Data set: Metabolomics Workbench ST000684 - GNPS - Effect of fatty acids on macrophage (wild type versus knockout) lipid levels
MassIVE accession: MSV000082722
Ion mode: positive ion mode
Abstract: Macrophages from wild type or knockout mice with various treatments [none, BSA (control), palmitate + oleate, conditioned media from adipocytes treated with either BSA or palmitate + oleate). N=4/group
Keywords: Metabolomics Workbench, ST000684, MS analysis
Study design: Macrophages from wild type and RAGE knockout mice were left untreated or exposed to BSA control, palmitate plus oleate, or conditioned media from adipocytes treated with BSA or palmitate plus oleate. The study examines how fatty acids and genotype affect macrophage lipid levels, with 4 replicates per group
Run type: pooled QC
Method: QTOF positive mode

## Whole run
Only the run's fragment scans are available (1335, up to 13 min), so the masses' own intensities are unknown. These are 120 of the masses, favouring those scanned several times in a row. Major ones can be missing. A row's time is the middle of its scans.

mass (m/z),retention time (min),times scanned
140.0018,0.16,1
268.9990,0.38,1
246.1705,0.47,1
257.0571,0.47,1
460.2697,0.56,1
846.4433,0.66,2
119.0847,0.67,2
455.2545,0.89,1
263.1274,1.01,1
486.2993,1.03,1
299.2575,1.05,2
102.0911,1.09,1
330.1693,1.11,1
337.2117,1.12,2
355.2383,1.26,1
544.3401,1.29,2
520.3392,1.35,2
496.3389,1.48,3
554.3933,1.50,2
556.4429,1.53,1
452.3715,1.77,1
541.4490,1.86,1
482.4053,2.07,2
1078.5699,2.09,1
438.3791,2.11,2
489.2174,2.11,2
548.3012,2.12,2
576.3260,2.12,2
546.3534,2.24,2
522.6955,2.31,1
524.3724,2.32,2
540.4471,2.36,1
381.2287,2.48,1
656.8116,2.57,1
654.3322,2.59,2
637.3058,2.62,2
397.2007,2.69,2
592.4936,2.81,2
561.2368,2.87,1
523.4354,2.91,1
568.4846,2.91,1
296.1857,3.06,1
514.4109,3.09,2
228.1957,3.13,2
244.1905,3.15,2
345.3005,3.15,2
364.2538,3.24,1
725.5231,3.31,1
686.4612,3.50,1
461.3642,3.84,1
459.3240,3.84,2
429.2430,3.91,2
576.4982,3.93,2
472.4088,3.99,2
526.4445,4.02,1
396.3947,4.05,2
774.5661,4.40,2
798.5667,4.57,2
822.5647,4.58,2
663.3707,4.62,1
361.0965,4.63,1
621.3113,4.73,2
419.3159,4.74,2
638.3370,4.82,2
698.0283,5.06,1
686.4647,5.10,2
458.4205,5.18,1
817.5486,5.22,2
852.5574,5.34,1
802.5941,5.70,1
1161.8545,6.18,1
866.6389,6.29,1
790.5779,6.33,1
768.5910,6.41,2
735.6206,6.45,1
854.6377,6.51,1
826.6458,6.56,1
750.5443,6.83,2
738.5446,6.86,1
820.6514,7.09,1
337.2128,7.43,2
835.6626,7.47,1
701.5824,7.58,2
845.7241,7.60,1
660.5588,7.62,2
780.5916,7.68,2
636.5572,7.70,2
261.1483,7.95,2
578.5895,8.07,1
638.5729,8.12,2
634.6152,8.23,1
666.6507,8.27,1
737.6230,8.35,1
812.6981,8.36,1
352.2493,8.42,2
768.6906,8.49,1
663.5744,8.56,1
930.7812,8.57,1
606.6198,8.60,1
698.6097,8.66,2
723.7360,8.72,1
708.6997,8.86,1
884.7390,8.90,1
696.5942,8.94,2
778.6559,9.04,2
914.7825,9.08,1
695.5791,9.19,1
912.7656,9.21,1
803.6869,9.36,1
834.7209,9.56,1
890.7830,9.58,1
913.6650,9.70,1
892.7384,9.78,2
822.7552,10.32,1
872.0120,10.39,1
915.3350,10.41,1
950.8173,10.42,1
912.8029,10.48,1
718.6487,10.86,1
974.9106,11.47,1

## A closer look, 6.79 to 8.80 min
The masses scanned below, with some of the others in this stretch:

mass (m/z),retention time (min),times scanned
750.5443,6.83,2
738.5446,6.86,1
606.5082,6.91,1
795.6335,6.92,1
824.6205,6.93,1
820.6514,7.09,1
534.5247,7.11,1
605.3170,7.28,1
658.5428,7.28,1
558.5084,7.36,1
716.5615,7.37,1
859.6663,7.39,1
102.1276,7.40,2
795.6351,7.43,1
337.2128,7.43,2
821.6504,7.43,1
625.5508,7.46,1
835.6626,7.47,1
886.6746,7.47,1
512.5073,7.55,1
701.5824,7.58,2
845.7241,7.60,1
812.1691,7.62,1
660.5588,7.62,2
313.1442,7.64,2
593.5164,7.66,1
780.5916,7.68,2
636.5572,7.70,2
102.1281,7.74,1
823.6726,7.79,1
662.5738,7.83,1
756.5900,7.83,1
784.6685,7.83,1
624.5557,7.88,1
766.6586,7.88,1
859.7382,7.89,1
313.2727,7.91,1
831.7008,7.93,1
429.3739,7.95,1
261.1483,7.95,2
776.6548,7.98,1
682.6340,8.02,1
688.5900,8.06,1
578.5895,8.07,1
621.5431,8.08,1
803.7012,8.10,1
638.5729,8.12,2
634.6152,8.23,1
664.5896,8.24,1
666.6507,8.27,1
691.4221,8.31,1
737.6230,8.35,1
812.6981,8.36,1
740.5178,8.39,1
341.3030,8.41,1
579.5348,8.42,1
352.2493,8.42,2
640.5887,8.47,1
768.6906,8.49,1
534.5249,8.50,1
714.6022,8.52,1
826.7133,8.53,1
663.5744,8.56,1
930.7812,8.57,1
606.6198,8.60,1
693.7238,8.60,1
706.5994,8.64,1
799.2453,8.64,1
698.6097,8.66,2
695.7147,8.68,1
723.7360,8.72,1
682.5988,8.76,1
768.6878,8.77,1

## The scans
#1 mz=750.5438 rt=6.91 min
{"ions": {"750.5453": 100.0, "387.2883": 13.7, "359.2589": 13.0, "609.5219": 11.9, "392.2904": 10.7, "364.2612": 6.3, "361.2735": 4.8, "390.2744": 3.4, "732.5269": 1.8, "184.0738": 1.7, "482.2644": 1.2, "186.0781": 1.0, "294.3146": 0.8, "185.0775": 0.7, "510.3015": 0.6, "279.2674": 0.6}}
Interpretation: Composition C43H77NO7P+; not identified further. Class: Glycerophospholipids.
Annotated peaks: 184.0738 C5H15NO4P+; 279.2674 C19H35O+; 294.3146 C20H40N+; 359.2589 C23H35O3+; 361.2735 C23H37O3+; 387.2883 C25H39O3+; 390.2744 C20H41NO4P+; 392.2904 C20H43NO4P+; 482.2644 C25H41NO6P+; 609.5219 C41H69O3+; 732.5269 C43H75NO6P+; 750.5453 C43H77NO7P+ precursor

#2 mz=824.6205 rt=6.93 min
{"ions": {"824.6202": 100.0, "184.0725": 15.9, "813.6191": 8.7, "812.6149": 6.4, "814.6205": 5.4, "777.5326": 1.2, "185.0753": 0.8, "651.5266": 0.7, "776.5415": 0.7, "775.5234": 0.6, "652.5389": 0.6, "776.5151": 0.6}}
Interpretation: Ion formula probably C47H87NO8P+.
Annotated peaks: 184.0725 C5H15NO4P+; 824.6202 C47H87NO8P+ precursor

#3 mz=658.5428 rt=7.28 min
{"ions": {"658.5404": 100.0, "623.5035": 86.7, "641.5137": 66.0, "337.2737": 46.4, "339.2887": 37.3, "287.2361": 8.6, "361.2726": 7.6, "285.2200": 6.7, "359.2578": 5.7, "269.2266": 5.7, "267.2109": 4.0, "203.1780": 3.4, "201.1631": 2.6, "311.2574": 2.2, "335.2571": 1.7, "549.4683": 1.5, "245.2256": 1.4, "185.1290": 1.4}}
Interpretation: Fragments are those of a diacylglycerol. Mass fits DG 38:6, C41H68O5, as [M+NH4]+. Sum composition; the individual chains are not resolved.
Annotated peaks: 267.2109 C20H27+; 269.2266 C20H29+; 285.2200 C20H29O+; 287.2361 C20H31O+; 337.2737 C21H37O3+; 339.2887 C21H39O3+; 359.2578 C23H35O3+; 361.2726 C23H37O3+; 623.5035 C41H67O4+; 641.5137 C41H69O5+; 658.5404 C41H72NO5+ precursor

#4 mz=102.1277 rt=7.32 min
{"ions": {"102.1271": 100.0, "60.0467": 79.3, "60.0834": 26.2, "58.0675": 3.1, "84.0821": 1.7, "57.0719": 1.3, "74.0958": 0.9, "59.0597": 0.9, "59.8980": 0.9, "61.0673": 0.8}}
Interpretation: Ion formula probably C6H16N+.

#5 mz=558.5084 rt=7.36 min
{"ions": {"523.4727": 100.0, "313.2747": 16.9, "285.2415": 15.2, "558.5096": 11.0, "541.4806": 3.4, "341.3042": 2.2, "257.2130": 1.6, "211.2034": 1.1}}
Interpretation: Ion formula probably C33H68NO5+.
Annotated peaks: 285.2415 C17H33O3+; 313.2747 C19H37O3+; 523.4727 C33H63O4+; 558.5096 C33H68NO5+ precursor

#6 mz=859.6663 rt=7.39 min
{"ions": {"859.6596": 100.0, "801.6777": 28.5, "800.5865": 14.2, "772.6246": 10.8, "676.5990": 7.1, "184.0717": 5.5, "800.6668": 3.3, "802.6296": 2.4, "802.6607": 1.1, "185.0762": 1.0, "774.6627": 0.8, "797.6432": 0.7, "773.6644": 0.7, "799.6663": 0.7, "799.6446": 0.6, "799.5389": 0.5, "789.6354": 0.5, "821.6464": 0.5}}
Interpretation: Ion formula probably C49H93N2NaO6P+. Another ion of the same compound would help confirm this.
Annotated peaks: 800.5865 C46H84NNaO6P+; 800.6668 C48H92NNaO4P+; 859.6596 C49H93N2NaO6P+ precursor

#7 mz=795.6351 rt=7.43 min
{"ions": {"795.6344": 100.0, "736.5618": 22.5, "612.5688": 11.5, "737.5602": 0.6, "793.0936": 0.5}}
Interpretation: Likely formula C44H89N2O6P ([M+Na]+, ion C44H89N2NaO6P+). Class: Sphingolipids.
Annotated peaks: 736.5618 C41H80NNaO6P+; 795.6344 C44H89N2NaO6P+ precursor

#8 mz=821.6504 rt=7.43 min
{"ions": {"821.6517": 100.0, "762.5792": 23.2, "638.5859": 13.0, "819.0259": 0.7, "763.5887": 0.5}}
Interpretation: Likely formula C46H91N2O6P ([M+Na]+, ion C46H91N2NaO6P+). Class: Sphingolipids.
Annotated peaks: 762.5792 C43H82NNaO6P+; 821.6517 C46H91N2NaO6P+ precursor

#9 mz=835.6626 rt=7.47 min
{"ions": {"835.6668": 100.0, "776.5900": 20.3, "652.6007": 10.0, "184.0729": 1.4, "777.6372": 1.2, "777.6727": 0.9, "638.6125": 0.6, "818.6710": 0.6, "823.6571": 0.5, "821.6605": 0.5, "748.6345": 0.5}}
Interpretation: Lipid SM 42:2;O2 (C47H93N2O6P, [M+Na]+); chains and positions are not fixed.
Annotated peaks: 776.5900 C44H84NNaO6P+; 835.6668 C47H93N2NaO6P+ precursor

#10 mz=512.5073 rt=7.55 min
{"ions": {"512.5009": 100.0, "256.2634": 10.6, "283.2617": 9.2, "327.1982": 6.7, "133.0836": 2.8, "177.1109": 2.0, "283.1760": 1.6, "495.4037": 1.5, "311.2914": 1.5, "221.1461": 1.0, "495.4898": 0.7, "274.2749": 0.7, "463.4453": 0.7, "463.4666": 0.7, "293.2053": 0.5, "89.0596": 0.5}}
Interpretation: Composition C32H66NO3+; not identified further. This scan alone may not settle the call.
Annotated peaks: 256.2634 C16H34NO+; 274.2749 C16H36NO2+; 283.2617 C18H35O2+; 512.5009 C32H66NO3+ precursor

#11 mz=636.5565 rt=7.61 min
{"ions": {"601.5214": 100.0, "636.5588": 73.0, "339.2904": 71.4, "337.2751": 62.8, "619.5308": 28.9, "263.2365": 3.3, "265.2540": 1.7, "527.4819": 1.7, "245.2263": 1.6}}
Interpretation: Composition C39H74NO5+; not identified further.
Annotated peaks: 339.2904 C21H39O3+; 601.5214 C39H69O4+; 619.5308 C39H71O5+; 636.5588 C39H74NO5+ precursor

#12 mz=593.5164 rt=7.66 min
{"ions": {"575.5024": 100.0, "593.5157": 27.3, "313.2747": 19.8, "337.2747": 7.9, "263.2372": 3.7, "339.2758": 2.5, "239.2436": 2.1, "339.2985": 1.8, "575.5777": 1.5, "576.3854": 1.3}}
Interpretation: Likely formula C37H68O5 ([M+H]+, ion C37H69O5+). Class: Glycerolipids.
Annotated peaks: 313.2747 C19H37O3+; 337.2747 C21H37O3+; 575.5024 C37H67O4+; 593.5157 C37H69O5+ precursor

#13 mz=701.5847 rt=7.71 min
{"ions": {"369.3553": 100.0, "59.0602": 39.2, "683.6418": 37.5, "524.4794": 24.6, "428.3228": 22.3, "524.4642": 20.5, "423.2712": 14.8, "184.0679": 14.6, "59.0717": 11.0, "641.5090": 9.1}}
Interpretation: Composition C43H77N2O5+; not identified further. Another ion of the same compound would help confirm this.

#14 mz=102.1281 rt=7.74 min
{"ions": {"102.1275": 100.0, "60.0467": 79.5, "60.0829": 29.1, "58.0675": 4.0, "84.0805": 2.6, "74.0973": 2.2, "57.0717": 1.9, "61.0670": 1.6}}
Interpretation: Ion formula probably C6H16N+.

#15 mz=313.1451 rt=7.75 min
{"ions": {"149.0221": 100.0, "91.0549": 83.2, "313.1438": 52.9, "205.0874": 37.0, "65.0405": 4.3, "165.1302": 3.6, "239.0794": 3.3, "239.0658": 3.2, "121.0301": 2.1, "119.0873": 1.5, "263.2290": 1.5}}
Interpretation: Likely Benzyl butyl phthalate, CCCCOC(=O)c1ccccc1C(=O)OCc1ccccc1 or a close isomer (C19H20O4, [M+H]+). Class: Benzene and substituted derivatives.
Annotated peaks: 91.0549 C7H7+; 149.0221 C8H5O3+; 313.1438 C19H21O4+ precursor
Possible structures for C19H20O4 [M+H]+ (probability): Benzyl butyl phthalate, CCCCOC(=O)c1ccccc1C(=O)OCc1ccccc1, p=0.45; other, p=0.55

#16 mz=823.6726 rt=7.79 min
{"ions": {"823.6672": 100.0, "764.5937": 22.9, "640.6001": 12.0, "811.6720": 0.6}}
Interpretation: Composition C46H93N2NaO6P+; not identified further. Class: Sphingolipids.
Annotated peaks: 764.5937 C43H84NNaO6P+; 823.6672 C46H93N2NaO6P+ precursor

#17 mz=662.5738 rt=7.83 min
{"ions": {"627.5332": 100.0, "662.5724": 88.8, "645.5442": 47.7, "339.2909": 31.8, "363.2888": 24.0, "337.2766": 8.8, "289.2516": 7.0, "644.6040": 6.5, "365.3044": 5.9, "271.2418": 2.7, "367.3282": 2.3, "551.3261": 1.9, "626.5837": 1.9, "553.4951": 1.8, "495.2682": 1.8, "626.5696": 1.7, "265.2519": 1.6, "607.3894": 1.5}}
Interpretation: Composition C41H76NO5+; not identified further. Class: Glycerolipids.
Annotated peaks: 289.2516 C20H33O+; 363.2888 C23H39O3+; 365.3044 C23H41O3+; 627.5332 C41H71O4+; 645.5442 C41H73O5+; 662.5724 C41H76NO5+ precursor

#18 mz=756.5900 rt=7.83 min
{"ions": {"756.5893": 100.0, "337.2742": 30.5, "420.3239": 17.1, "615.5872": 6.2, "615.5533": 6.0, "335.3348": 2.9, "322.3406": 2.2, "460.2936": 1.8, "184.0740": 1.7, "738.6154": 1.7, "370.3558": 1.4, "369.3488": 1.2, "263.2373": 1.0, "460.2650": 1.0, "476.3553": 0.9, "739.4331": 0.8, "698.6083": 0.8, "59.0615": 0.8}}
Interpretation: Composition C43H83NO7P+; not identified further. Class: Glycerophospholipids.
Annotated peaks: 184.0740 C5H15NO4P+; 337.2742 C21H37O3+; 420.3239 C22H47NO4P+; 756.5893 C43H83NO7P+ precursor

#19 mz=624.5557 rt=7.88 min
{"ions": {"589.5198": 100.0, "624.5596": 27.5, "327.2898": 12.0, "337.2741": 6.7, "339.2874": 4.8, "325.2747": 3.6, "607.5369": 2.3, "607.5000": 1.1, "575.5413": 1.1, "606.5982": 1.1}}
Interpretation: Ion formula probably C38H74NO5+.
Annotated peaks: 327.2898 C20H39O3+; 337.2741 C21H37O3+; 339.2874 C21H39O3+; 589.5198 C38H69O4+; 624.5596 C38H74NO5+ precursor

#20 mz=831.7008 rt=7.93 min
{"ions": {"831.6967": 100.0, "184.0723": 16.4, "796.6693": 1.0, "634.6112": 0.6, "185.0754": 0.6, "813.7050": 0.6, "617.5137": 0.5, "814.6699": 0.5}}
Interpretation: Likely formula C47H95N2O7P ([M+H]+, ion C47H96N2O7P+). This scan alone may not settle the call.
Annotated peaks: 184.0723 C5H15NO4P+; 831.6967 C47H96N2O7P+ precursor

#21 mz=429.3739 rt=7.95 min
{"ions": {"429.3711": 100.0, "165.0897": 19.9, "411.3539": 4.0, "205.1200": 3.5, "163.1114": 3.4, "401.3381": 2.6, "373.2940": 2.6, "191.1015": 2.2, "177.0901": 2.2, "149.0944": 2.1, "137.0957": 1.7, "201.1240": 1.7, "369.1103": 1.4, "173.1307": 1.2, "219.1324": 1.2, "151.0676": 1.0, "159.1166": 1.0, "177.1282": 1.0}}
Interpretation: Composition C29H49O2+; not identified further.
Annotated peaks: 137.0957 C9H13O+; 159.1166 C12H15+; 163.1114 C11H15O+; 165.0897 C10H13O2+; 177.0901 C11H13O2+; 177.1282 C12H17O+; 401.3381 C27H45O2+; 429.3711 C29H49O2+ precursor

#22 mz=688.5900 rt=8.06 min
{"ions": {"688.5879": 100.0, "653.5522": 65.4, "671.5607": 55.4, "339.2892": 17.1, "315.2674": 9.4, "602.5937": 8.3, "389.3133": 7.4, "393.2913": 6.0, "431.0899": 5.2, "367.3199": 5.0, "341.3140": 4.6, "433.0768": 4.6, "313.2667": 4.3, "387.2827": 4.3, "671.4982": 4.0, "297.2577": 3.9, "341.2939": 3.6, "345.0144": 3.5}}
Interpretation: Ion formula probably C43H78NO5+.
Annotated peaks: 297.2577 C22H33+; 315.2674 C22H35O+; 339.2892 C21H39O3+; 367.3199 C23H43O3+; 653.5522 C43H73O4+; 671.5607 C43H75O5+; 688.5879 C43H78NO5+ precursor

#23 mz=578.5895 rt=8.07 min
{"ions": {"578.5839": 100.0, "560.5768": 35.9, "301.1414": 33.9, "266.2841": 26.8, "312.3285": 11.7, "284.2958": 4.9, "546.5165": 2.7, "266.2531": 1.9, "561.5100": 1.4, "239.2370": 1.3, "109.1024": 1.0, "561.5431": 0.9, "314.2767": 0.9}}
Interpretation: Ion formula probably C38H76NO2+. This scan alone may not settle the call.
Annotated peaks: 266.2841 C18H36N+; 284.2958 C18H38NO+; 560.5768 C38H74NO+; 578.5839 C38H76NO2+ precursor
Possible structures for C38H75NO2 [M+H]+ (probability): N-[(E,2R)-1-hydroxyoctadec-4-en-2-yl]icosanamide, CCCCCCCCCCCCCC=CCC(CO)NC(=O)CCCCCCCCCCCCCCCCCCC, p=0.18; N-[(E,2S,3R)-3-hydroxyoctadec-4-en-2-yl]icosanamide, CCCCCCCCCCCCCC=CC(O)C(C)NC(=O)CCCCCCCCCCCCCCCCCCC, p=0.09; other, p=0.73

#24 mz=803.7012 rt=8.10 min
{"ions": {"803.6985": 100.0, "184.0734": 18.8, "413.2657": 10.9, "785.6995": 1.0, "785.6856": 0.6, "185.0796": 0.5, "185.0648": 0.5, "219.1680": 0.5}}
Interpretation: Fragments are those of a sphingomyelin. Mass fits SM 41:0;O2, C46H95N2O6P, as [M+H]+. Only the total of carbons and double bonds is known.
Annotated peaks: 184.0734 C5H15NO4P+; 803.6985 C46H96N2O6P+ precursor

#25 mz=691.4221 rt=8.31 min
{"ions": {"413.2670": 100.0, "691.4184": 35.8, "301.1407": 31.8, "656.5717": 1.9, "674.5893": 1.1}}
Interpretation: Likely formula C40H60O8 ([M+Na]+, ion C40H60NaO8+).
Annotated peaks: 301.1407 C16H22NaO4+; 691.4184 C40H60NaO8+ precursor

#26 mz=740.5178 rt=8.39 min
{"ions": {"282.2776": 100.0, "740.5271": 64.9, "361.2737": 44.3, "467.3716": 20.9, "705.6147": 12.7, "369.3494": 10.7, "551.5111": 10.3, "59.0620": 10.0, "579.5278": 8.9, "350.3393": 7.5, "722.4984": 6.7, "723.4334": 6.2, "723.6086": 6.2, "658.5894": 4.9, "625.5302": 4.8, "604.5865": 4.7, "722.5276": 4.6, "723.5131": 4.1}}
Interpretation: Ion formula probably C41H75NO8P+. Class: Glycerophospholipids. This scan alone may not settle the call.
Annotated peaks: 282.2776 C18H36NO+; 350.3393 C23H44NO+; 361.2737 C23H37O3+; 369.3494 C27H45+; 467.3716 C28H51O5+; 625.5302 C38H74O4P+; 740.5271 C41H75NO8P+ precursor
Possible structures for C41H74NO8P [M+H]+ (probability): CCC=CCC=CCC=CCC=CCCCCCCC(=O)OCC(O)COP(=O)(O)OCCNC(=O)CCCCCCCCCCCCCCC, p=0.33; other, p=0.67

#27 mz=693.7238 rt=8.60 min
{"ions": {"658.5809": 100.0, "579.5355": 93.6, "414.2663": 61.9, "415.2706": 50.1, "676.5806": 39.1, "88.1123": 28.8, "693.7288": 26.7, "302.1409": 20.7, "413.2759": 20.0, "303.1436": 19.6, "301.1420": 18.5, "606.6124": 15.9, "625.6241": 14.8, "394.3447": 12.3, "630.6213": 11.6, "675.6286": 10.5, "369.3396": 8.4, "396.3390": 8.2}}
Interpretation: Fragments with one fitting formula: 88.1123 C5H14N+.

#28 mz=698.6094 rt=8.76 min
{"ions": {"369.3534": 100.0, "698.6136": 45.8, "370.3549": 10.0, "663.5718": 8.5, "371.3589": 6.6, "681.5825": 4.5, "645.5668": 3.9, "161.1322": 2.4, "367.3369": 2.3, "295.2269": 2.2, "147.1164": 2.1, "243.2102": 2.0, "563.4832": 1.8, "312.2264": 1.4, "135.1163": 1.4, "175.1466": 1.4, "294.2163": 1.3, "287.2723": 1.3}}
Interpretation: Composition C45H80NO4+; not identified further. This scan alone may not settle the call.

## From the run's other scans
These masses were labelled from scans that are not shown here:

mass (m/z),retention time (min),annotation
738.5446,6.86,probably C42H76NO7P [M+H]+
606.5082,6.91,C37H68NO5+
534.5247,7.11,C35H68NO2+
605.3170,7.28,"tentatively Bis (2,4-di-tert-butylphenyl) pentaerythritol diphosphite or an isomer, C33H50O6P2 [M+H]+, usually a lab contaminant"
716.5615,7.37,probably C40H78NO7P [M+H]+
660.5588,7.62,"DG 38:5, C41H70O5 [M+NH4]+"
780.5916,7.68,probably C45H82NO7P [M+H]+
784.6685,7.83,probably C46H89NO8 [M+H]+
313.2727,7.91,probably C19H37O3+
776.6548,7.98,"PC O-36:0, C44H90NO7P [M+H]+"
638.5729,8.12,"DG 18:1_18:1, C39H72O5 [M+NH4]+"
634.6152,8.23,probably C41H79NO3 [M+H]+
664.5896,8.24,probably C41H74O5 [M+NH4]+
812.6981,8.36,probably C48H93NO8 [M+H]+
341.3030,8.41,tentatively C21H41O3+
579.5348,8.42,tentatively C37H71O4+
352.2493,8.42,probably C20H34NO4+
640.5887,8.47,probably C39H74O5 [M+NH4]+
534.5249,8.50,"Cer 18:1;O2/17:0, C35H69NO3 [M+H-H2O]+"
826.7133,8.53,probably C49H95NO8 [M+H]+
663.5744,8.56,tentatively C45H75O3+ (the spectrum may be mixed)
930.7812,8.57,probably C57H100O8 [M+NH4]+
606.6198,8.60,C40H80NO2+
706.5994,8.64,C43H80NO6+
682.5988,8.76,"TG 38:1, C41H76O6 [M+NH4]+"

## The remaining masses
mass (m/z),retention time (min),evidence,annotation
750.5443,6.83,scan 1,C43H77NO7P+
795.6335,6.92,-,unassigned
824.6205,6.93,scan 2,tentatively C47H87NO8P+
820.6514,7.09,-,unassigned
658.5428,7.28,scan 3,"DG 38:6, C41H68O5 [M+NH4]+"
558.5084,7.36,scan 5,tentatively C33H68NO5+
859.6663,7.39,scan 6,tentatively C49H93N2NaO6P+
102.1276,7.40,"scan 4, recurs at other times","tentatively C6H16N+ (perhaps background, or a peak's tail)"
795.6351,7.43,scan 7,probably C44H89N2O6P [M+Na]+
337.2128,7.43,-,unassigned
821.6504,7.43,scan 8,probably C46H91N2O6P [M+Na]+
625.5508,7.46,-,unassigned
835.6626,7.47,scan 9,"SM 42:2;O2, C47H93N2O6P [M+Na]+"
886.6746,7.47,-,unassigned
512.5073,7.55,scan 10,probably C32H66NO3+
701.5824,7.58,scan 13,probably C43H77N2O5+
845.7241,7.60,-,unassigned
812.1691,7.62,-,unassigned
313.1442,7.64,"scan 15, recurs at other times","likely Benzyl butyl phthalate or an isomer, C19H20O4 [M+H]+, usually a lab contaminant (perhaps background, or a peak's tail)"
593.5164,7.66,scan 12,probably C37H68O5 [M+H]+
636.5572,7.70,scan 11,C39H74NO5+
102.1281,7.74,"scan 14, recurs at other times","tentatively C6H16N+ (perhaps background, or a peak's tail)"
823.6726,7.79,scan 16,C46H93N2NaO6P+
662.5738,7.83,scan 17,C41H76NO5+
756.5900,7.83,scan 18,C43H83NO7P+
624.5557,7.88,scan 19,tentatively C38H74NO5+
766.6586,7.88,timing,probably [M+H-H2O]+ of the molecule that gives 784.6685 (C46H89NO8)
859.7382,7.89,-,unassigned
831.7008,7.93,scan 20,probably C47H95N2O7P [M+H]+
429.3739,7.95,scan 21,C29H49O2+
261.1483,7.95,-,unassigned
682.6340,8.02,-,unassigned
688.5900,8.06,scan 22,tentatively C43H78NO5+
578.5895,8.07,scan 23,tentatively C38H76NO2+
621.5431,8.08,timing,probably [M+H]+ of the molecule that gives 638.5729 (DG 18:1_18:1)
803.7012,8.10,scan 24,"SM 41:0;O2, C46H95N2O6P [M+H]+"
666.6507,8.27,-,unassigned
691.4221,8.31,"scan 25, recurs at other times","probably C40H60O8 [M+Na]+ (perhaps background, or a peak's tail)"
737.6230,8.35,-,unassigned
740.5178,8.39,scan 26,tentatively C41H75NO8P+
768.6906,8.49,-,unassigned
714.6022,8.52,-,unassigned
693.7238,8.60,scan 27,unassigned
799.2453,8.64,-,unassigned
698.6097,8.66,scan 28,probably C45H80NO4+
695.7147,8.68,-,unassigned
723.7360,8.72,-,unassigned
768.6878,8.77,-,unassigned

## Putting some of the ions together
- At 7.83 min, 2 masses probably come from one molecule, C46H89NO8: 784.6685 [M+H]+ and 766.6586 [M+H-H2O]+.
- At 8.12 min, 2 masses probably come from one molecule, DG 18:1_18:1 (C39H72O5): 638.5729 [M+NH4]+ and 621.5431 [M+H]+.